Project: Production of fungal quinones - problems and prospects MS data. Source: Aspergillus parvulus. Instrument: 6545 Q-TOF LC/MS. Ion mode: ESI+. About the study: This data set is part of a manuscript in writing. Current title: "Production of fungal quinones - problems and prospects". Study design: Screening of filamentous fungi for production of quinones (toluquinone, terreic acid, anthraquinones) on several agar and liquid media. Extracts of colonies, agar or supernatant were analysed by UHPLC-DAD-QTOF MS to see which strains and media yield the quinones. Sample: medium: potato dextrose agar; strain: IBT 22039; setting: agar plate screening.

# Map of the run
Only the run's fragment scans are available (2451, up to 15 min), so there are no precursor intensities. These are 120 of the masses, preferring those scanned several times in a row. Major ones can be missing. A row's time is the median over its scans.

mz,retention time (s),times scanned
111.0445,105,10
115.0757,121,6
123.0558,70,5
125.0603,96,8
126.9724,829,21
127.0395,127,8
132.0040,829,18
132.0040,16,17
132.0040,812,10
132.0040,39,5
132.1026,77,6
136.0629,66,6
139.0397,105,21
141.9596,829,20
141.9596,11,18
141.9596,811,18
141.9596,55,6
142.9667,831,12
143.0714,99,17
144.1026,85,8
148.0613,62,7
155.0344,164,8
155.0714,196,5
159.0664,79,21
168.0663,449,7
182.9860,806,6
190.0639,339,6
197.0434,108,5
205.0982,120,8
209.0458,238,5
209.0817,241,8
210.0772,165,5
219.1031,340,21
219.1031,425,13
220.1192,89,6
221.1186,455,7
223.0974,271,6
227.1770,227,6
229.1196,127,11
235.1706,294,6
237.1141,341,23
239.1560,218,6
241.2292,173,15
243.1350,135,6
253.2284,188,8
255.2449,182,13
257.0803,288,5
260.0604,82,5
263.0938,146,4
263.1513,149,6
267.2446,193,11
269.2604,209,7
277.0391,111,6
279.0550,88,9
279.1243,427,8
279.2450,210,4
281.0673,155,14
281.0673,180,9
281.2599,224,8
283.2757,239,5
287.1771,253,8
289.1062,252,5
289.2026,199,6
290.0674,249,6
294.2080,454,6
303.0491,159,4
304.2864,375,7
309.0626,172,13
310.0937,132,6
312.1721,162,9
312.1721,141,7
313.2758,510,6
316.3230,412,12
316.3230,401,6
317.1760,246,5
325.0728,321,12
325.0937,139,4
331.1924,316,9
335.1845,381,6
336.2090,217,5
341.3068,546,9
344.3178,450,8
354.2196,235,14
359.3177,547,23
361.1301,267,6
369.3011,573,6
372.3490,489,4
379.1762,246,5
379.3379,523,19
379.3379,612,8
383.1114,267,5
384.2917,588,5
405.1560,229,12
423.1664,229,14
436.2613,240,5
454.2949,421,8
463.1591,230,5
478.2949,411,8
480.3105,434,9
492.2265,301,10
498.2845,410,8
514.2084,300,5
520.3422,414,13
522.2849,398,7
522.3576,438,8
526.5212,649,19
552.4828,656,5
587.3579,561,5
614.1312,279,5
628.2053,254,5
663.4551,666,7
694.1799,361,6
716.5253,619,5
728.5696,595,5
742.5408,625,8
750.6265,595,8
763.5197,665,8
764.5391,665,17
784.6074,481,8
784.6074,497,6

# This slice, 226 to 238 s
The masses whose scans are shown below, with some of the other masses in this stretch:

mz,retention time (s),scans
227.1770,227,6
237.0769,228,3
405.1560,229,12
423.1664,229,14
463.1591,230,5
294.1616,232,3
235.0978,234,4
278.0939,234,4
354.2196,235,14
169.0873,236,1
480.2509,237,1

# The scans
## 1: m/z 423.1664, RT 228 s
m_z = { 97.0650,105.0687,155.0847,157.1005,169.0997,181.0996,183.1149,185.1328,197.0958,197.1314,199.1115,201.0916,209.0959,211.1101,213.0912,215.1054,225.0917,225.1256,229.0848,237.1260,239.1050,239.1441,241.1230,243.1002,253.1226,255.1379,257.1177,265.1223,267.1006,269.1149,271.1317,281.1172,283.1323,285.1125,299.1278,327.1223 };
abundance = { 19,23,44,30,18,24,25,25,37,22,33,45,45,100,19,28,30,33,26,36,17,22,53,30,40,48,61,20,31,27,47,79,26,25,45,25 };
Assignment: C21H27O9+; most likely C21H26O9 as [M+H]+. No structure assigned.
Peaks:
- 327.1223 C19H19O5+
- 283.1323 C18H19O3+ (C3H8O6 lost)
- 271.1317 C17H19O3+ (C4H8O6 lost)
- 269.1149 C17H17O3+ (C4H10O6 lost)
- 243.1002 C15H15O3+ (C6H12O6 lost)
- 239.1050 C16H15O2+ (C5H12O7 lost)
- 237.1260 C17H17O+ (C4H10O8 lost)
- 229.0848 C14H13O3+ (C7H14O6 lost)
- 225.1256 C16H17O+ (C5H10O8 lost)
- 215.1054 C14H15O2+
- 211.1101 C15H15O+
- 209.0959 C15H13O+
- 199.1115 C14H15O+
- 197.1314 C15H17+
- 197.0958 C14H13O+
- 183.1149 C14H15+
- 181.0996 C14H13+
- 169.0997 C13H13+
- 157.1005 C12H13+
- 155.0847 C12H11+
- 105.0687 C8H9+
- 97.0650 C6H9O+

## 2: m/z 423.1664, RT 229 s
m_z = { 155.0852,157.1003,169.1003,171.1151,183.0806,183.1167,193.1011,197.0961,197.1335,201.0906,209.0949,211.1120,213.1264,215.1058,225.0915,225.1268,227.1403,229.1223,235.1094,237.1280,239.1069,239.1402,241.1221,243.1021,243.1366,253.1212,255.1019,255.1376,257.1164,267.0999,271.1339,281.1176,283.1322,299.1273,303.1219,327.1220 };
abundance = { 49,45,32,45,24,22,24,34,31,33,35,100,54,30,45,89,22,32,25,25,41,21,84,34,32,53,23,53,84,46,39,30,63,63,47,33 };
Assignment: C21H27O9+; most likely C21H26O9 as [M+H]+. No structure assigned. This scan alone may not settle the call.
Peaks:
- 327.1220 C19H19O5+
- 303.1219 C17H19O5+ (C4H8O4 lost)
- 299.1273 C18H19O4+ (C3H8O5 lost)
- 283.1322 C18H19O3+ (C3H8O6 lost)
- 257.1164 C16H17O3+ (C5H10O6 lost)
- 255.1376 C17H19O2+ (C4H8O7 lost)
- 253.1212 C17H17O2+ (C4H10O7 lost)
- 243.1366 C16H19O2+ (C5H8O7 lost)
- 241.1221 C16H17O2+ (C5H10O7 lost)
- 239.1402 C17H19O+ (C4H8O8 lost)
- 227.1403 C16H19O+ (C5H8O8 lost)
- 225.1268 C16H17O+ (C5H10O8 lost)
- 215.1058 C14H15O2+
- 213.1264 C15H17O+
- 209.0949 C15H13O+
- 201.0906 C13H13O2+
- 171.1151 C13H15+
- 169.1003 C13H13+
- 157.1003 C12H13+
- 155.0852 C12H11+

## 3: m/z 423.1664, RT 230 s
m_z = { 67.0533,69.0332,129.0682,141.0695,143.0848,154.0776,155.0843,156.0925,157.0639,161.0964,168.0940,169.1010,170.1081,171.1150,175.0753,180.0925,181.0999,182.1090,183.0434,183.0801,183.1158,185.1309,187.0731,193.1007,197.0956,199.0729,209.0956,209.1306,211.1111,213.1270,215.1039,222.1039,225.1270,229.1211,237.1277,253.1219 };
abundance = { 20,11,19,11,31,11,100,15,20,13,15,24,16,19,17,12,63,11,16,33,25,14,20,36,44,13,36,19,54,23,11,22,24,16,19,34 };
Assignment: C21H27O9+; most likely C21H26O9 as [M+H]+. No structure assigned.
Peaks:
- 253.1219 C17H17O2+ (C4H10O7 lost)
- 229.1211 C15H17O2+ (C6H10O7 lost)
- 225.1270 C16H17O+ (C5H10O8 lost)
- 215.1039 C14H15O2+
- 213.1270 C15H17O+
- 211.1111 C15H15O+
- 209.1306 C16H17+
- 209.0956 C15H13O+
- 199.0729 C13H11O2+
- 197.0956 C14H13O+
- 193.1007 C15H13+
- 187.0731 C12H11O2+
- 185.1309 C14H17+
- 183.1158 C14H15+
- 183.0801 C13H11O+
- 183.0434 C12H7O2+
- 181.0999 C14H13+
- 180.0925 C14H12+•
- 171.1150 C13H15+
- 170.1081 C13H14+•
- 157.0639 C11H9O+
- 156.0925 C12H12+•
- 155.0843 C12H11+
- 143.0848 C11H11+
- 141.0695 C11H9+
- 129.0682 C10H9+
- 69.0332 C4H5O+
- 67.0533 C5H7+

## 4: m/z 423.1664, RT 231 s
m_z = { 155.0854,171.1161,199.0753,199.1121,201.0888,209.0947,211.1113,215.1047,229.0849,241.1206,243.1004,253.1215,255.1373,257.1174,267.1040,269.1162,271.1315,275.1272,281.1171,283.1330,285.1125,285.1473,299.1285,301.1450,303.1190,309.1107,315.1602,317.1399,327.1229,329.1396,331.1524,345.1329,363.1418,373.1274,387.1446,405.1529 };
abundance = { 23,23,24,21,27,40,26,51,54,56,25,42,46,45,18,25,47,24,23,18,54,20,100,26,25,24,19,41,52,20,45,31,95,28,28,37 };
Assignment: C21H27O9+; most likely C21H26O9 as [M+H]+. No structure assigned.
Peaks:
- 405.1529 C21H25O8+ (H2O lost)
- 373.1274 C20H21O7+
- 363.1418 C19H23O7+ (C2H4O2 lost)
- 345.1329 C19H21O6+ (C2H6O3 lost)
- 331.1524 C19H23O5+ (C2H4O4 lost)
- 309.1107 C19H17O4+
- 303.1190 C17H19O5+ (C4H8O4 lost)
- 285.1473 C18H21O3+ (C3H6O6 lost)
- 275.1272 C16H19O4+ (C5H8O5 lost)
- 271.1315 C17H19O3+ (C4H8O6 lost)
- 269.1162 C17H17O3+ (C4H10O6 lost)
- 267.1040 C10H19O8+ (C11H8O lost)
- 255.1373 C17H19O2+ (C4H8O7 lost)
- 253.1215 C17H17O2+ (C4H10O7 lost)
- 243.1004 C15H15O3+ (C6H12O6 lost)
- 241.1206 C16H17O2+ (C5H10O7 lost)
- 229.0849 C14H13O3+ (C7H14O6 lost)
- 215.1047 C14H15O2+
- 211.1113 C15H15O+
- 209.0947 C15H13O+
- 201.0888 C13H13O2+
- 171.1161 C13H15+
- 155.0854 C12H11+

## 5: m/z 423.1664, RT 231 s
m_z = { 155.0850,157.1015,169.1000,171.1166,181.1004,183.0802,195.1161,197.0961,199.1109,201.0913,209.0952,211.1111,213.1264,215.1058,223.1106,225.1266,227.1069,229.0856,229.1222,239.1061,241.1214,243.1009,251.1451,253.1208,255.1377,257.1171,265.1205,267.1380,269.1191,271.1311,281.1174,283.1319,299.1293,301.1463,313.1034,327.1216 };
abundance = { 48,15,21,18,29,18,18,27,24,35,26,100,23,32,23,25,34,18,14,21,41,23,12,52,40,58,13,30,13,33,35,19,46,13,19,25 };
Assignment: C21H27O9+; most likely C21H26O9 as [M+H]+. No structure assigned.
Peaks:
- 327.1216 C19H19O5+
- 313.1034 C18H17O5+
- 283.1319 C18H19O3+ (C3H8O6 lost)
- 271.1311 C17H19O3+ (C4H8O6 lost)
- 265.1205 C18H17O2+
- 255.1377 C17H19O2+ (C4H8O7 lost)
- 253.1208 C17H17O2+ (C4H10O7 lost)
- 243.1009 C15H15O3+ (C6H12O6 lost)
- 241.1214 C16H17O2+ (C5H10O7 lost)
- 239.1061 C16H15O2+ (C5H12O7 lost)
- 229.0856 C14H13O3+ (C7H14O6 lost)
- 225.1266 C16H17O+ (C5H10O8 lost)
- 223.1106 C16H15O+
- 215.1058 C14H15O2+
- 213.1264 C15H17O+
- 211.1111 C15H15O+
- 209.0952 C15H13O+
- 199.1109 C14H15O+
- 195.1161 C15H15+
- 183.0802 C13H11O+
- 181.1004 C14H13+
- 171.1166 C13H15+
- 169.1000 C13H13+
- 155.0850 C12H11+

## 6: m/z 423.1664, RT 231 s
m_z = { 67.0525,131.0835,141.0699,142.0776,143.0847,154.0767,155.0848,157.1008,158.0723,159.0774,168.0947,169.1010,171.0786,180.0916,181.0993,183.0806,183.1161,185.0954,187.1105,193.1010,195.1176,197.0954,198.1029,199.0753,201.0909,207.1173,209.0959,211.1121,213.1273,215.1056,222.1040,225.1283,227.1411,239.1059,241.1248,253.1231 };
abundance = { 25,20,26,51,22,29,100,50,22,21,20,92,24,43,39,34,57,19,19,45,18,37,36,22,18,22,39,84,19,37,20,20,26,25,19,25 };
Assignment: C21H27O9+; most likely C21H26O9 as [M+H]+. No structure assigned.
Peaks:
- 239.1059 C16H15O2+ (C5H12O7 lost)
- 227.1411 C16H19O+ (C5H8O8 lost)
- 215.1056 C14H15O2+
- 209.0959 C15H13O+
- 198.1029 C14H14O+•
- 197.0954 C14H13O+
- 193.1010 C15H13+
- 187.1105 C13H15O+
- 185.0954 C13H13O+
- 183.1161 C14H15+
- 181.0993 C14H13+
- 180.0916 C14H12+•
- 171.0786 C12H11O+
- 169.1010 C13H13+
- 158.0723 C11H10O+•
- 157.1008 C12H13+
- 155.0848 C12H11+
- 154.0767 C12H10+•
- 143.0847 C11H11+
- 142.0776 C11H10+•

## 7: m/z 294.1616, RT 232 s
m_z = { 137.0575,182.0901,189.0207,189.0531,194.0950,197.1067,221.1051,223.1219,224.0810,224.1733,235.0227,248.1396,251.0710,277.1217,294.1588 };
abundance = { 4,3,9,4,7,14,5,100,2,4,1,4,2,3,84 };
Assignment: Best ion formula, uncertain: C18H20N3O+. Possibly formed in the source.
Peaks:
- 294.1588 C18H20N3O+ precursor
- 223.1219 C15H15N2+ (C3H5NO lost)
- 221.1051 C15H13N2+ (C3H7NO lost)
- 197.1067 C13H13N2+ (C5H7NO lost)
- 194.0950 C14H12N+ (C4H8N2O lost)

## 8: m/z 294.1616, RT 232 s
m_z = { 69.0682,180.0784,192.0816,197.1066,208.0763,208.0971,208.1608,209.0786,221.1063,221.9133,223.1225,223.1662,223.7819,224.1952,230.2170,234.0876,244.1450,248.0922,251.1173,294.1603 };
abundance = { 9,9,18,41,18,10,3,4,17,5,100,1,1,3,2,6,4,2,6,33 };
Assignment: Best ion formula, uncertain: C18H20N3O+. Possibly formed in the source.
Peaks:
- 294.1603 C18H20N3O+ precursor
- 251.1173 C16H15N2O+ (C2H5N lost)
- 223.1225 C15H15N2+ (C3H5NO lost)
- 221.1063 C15H13N2+ (C3H7NO lost)
- 197.1066 C13H13N2+ (C5H7NO lost)
- 180.0784 C13H10N+ (C5H10N2O lost)

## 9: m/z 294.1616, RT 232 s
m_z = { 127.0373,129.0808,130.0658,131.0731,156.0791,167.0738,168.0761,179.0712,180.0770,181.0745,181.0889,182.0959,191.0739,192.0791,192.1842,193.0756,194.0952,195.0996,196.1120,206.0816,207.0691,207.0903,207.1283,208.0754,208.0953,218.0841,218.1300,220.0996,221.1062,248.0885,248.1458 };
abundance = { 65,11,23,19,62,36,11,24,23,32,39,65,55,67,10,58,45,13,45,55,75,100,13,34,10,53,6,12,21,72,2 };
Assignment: Ion formula C18H20N3O+; adduct and structure open. Possibly formed in the source.

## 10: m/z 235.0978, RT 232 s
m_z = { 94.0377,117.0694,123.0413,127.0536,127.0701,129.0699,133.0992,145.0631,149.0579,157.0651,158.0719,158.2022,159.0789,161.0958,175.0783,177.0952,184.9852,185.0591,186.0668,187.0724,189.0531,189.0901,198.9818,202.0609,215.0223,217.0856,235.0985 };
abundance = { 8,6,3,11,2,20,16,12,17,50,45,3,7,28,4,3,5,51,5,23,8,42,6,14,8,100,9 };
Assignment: C13H15O4+; most likely C13H14O4 as [M+H]+. No structure assigned.
Peaks:
- 217.0856 C13H13O3+ (H2O lost)
- 202.0609 C12H10O3+•
- 189.0901 C12H13O2+ (CH2O2 lost)
- 189.0531 C11H9O3+ (C2H6O lost)
- 185.0591 C12H9O2+
- 161.0958 C11H13O+ (C2H2O3 lost)
- 159.0789 C11H11O+ (C2H4O3 lost)
- 158.0719 C11H10O+•
- 149.0579 C9H9O2+ (C4H6O2 lost)
- 145.0631 C10H9O+ (C3H6O3 lost)
- 133.0992 C10H13+ (C3H2O4 lost)
- 129.0699 C10H9+ (C3H6O4 lost)
- 127.0536 C10H7+ (C3H8O4 lost)
- 117.0694 C9H9+ (C4H6O4 lost)

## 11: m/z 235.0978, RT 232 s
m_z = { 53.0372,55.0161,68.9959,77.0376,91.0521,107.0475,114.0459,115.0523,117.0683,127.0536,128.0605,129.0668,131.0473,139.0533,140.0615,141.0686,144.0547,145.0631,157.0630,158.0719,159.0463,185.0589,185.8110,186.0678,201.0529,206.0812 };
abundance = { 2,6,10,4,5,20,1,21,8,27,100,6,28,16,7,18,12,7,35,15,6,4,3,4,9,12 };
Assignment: C13H15O4+; most likely C13H14O4 as [M+H]+. No structure assigned.
Peaks:
- 201.0529 C12H9O3+
- 158.0719 C11H10O+•
- 157.0630 C11H9O+ (C2H6O3 lost)
- 145.0631 C10H9O+ (C3H6O3 lost)
- 141.0686 C11H9+ (C2H6O4 lost)
- 139.0533 C11H7+
- 131.0473 C9H7O+ (C4H8O3 lost)
- 128.0605 C10H8+•
- 127.0536 C10H7+ (C3H8O4 lost)
- 117.0683 C9H9+ (C4H6O4 lost)
- 107.0475 C7H7O+ (C6H8O3 lost)
- 77.0376 C6H5+ (C7H10O4 lost)
- 68.9959 C3HO2+ (C10H14O2 lost)

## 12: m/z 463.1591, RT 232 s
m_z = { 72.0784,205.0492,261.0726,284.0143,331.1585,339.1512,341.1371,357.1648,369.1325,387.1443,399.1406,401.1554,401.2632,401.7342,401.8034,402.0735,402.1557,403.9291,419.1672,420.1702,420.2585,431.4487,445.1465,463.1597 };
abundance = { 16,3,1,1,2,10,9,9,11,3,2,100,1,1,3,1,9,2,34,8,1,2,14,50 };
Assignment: Tentative formulas, best first: C22H22F3N4O4+ 0.27. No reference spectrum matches.

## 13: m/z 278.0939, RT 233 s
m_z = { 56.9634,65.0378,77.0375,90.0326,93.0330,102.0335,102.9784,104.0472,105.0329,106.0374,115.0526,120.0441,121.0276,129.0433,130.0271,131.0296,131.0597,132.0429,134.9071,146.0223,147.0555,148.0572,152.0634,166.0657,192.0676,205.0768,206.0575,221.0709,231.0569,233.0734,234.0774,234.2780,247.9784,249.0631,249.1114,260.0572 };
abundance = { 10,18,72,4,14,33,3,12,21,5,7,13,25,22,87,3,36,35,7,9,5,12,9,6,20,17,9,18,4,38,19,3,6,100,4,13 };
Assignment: Tentatively Sclerotigenin, O=c1c2ccccc2nc2n1-c1ccccc1C(O)=NC2 (C16H11N3O2, [M+H]+). Class: Pyrimidodiazepines.
Candidates for C16H11N3O2 [M+H]+, with the chance of each:
- 0.67 Sclerotigenin, O=c1c2ccccc2nc2n1-c1ccccc1C(O)=NC2
- 0.07 Raistrickin, O=c1c2ccccc2nc2n1CC(O)=Nc1ccccc1-2
- 0.26 something else
Peaks:
- 249.0631 C15H9N2O2+ (CH3N lost)
- 206.0575 C14H8NO+ (C2H4N2O lost)
- 192.0676 C13H8N2+•
- 132.0429 C8H6NO+ (C8H6N2O lost)
- 131.0597 C8H7N2+ (C8H5NO2 lost)
- 129.0433 C8H5N2+ (C8H7NO2 lost)
- 121.0276 C7H5O2+ (C9H7N3 lost)
- 120.0441 C7H6NO+ (C9H6N2O lost)
- 115.0526 C9H7+ (C7H5N3O2 lost)
- 105.0329 C7H5O+ (C9H7N3O lost)
- 102.0335 C7H4N+ (C9H8N2O2 lost)
- 93.0330 C6H5O+ (C10H7N3O lost)
- 77.0375 C6H5+
- 65.0378 C5H5+

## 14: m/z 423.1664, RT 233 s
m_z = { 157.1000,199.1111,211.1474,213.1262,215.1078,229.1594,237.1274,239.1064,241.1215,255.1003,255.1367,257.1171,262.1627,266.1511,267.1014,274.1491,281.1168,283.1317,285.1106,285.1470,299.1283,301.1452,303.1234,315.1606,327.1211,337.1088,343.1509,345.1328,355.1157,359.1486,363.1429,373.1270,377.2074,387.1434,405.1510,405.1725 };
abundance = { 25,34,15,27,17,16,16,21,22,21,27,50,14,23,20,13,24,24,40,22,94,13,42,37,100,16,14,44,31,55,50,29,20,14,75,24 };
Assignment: Ion formula C21H27O9+; adduct and structure open.
Peaks:
- 405.1510 C21H25O8+ (H2O lost)
- 387.1434 C21H23O7+ (2 H2O lost)
- 373.1270 C20H21O7+
- 363.1429 C19H23O7+ (C2H4O2 lost)
- 359.1486 C20H23O6+ (CH2O2 + H2O lost)
- 355.1157 C20H19O6+
- 345.1328 C19H21O6+ (C2H6O3 lost)
- 343.1509 C20H23O5+ (CH4O4 lost)
- 327.1211 C19H19O5+
- 285.1470 C18H21O3+ (C3H6O6 lost)
- 285.1106 C17H17O4+ (C4H10O5 lost)
- 283.1317 C18H19O3+ (C3H8O6 lost)
- 281.1168 C18H17O3+
- 255.1367 C17H19O2+ (C4H8O7 lost)
- 255.1003 C16H15O3+ (C5H12O6 lost)
- 241.1215 C16H17O2+ (C5H10O7 lost)
- 239.1064 C16H15O2+ (C5H12O7 lost)
- 213.1262 C15H17O+
- 211.1474 C16H19+
- 199.1111 C14H15O+
- 157.1000 C12H13+

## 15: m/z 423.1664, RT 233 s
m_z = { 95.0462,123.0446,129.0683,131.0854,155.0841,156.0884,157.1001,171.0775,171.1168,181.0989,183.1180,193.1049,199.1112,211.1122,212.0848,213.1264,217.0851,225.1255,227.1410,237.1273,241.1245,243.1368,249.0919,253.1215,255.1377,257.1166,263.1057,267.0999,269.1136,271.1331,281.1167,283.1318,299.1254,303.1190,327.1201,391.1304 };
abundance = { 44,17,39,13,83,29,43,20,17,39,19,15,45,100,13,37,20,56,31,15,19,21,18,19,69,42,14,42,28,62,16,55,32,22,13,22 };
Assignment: Best ion formula, uncertain: C21H27O9+.
Peaks:
- 327.1201 C19H19O5+
- 303.1190 C17H19O5+ (C4H8O4 lost)
- 299.1254 C18H19O4+ (C3H8O5 lost)
- 283.1318 C18H19O3+ (C3H8O6 lost)
- 281.1167 C18H17O3+
- 269.1136 C17H17O3+ (C4H10O6 lost)
- 263.1057 C18H15O2+
- 257.1166 C16H17O3+ (C5H10O6 lost)
- 255.1377 C17H19O2+ (C4H8O7 lost)
- 253.1215 C17H17O2+ (C4H10O7 lost)
- 243.1368 C16H19O2+ (C5H8O7 lost)
- 227.1410 C16H19O+ (C5H8O8 lost)
- 225.1255 C16H17O+ (C5H10O8 lost)
- 217.0851 C13H13O3+
- 213.1264 C15H17O+
- 199.1112 C14H15O+
- 193.1049 C8H17O5+
- 181.0989 C14H13+
- 157.1001 C12H13+
- 155.0841 C12H11+
- 131.0854 C10H11+
- 129.0683 C10H9+

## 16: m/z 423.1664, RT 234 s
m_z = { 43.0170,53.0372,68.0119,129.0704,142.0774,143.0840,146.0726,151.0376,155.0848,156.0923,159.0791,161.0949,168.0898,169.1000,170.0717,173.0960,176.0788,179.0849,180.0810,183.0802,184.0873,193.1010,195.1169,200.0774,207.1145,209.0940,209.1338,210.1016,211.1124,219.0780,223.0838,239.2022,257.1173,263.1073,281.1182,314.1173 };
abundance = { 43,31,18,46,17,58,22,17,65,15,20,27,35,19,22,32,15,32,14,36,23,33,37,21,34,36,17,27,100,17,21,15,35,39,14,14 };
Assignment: Ion formula C21H27O9+; adduct and structure open. This scan alone may not settle the call.

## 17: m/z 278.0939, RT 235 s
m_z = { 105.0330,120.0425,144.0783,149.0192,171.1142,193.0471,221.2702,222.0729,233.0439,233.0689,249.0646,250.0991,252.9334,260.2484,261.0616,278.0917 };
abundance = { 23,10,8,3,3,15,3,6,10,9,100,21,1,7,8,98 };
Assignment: Tentatively Sclerotigenin, O=c1c2ccccc2nc2n1-c1ccccc1C(O)=NC2 (C16H11N3O2, [M+H]+).
Candidates for C16H11N3O2 [M+H]+, with the chance of each:
- 0.59 Sclerotigenin, O=c1c2ccccc2nc2n1-c1ccccc1C(O)=NC2
- 0.41 something else
Peaks:
- 278.0917 C16H12N3O2+ precursor
- 249.0646 C15H9N2O2+ (CH3N lost)
- 233.0689 C15H9N2O+ (CH3NO lost)
- 120.0425 C7H6NO+ (C9H6N2O lost)
- 105.0330 C7H5O+ (C9H7N3O lost)

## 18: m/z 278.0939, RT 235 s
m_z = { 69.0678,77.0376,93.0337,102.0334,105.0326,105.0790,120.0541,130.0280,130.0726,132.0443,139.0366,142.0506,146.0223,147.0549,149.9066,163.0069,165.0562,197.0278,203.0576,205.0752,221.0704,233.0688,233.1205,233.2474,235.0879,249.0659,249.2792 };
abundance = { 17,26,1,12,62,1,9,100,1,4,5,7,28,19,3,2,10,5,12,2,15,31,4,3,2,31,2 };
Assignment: C16H12N3O2+; most likely C16H11N3O2 as [M+H]+. No structure assigned.
Candidates for C16H11N3O2 [M+H]+, with the chance of each:
- 0.39 Sclerotigenin, O=c1c2ccccc2nc2n1-c1ccccc1C(O)=NC2
- 0.10 Raistrickin, O=c1c2ccccc2nc2n1CC(O)=Nc1ccccc1-2
- 0.51 something else
Peaks:
- 233.0688 C15H9N2O+ (CH3NO lost)
- 221.0704 C14H9N2O+ (C2H3NO lost)
- 165.0562 C12H7N+•
- 147.0549 C8H7N2O+ (C8H5NO lost)
- 120.0541 C6H6N3+ (C10H6O2 lost)
- 105.0326 C7H5O+ (C9H7N3O lost)
- 102.0334 C7H4N+ (C9H8N2O2 lost)
- 77.0376 C6H5+

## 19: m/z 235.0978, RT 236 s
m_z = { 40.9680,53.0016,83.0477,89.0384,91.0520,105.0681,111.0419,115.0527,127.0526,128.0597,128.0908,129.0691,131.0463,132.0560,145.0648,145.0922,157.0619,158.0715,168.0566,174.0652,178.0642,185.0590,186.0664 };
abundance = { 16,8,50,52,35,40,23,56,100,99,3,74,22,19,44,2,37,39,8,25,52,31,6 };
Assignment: Ion formula C13H15O4+; adduct and structure open.
Peaks:
- 185.0590 C12H9O2+
- 174.0652 C11H10O2+•
- 158.0715 C11H10O+•
- 132.0560 C9H8O+•
- 129.0691 C10H9+ (C3H6O4 lost)
- 127.0526 C10H7+ (C3H8O4 lost)
- 115.0527 C9H7+ (C4H8O4 lost)
- 105.0681 C8H9+ (C5H6O4 lost)
- 89.0384 C7H5+ (C6H10O4 lost)
- 83.0477 C5H7O+ (C8H8O3 lost)
- 53.0016 C3HO+ (C10H14O3 lost)

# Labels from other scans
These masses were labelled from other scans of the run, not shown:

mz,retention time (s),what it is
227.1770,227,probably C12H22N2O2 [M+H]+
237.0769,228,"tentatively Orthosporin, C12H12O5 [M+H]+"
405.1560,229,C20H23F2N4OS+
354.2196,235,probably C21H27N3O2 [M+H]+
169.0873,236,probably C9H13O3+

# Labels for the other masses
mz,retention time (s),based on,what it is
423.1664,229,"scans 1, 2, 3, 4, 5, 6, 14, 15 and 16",probably C21H26O9 [M+H]+
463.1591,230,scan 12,unassigned
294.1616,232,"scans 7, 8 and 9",tentatively C18H20N3O+
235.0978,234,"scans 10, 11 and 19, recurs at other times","probably C13H14O4 [M+H]+ (perhaps background, or a peak's tail)"
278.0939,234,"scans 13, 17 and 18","tentatively Sclerotigenin, C16H11N3O2 [M+H]+"
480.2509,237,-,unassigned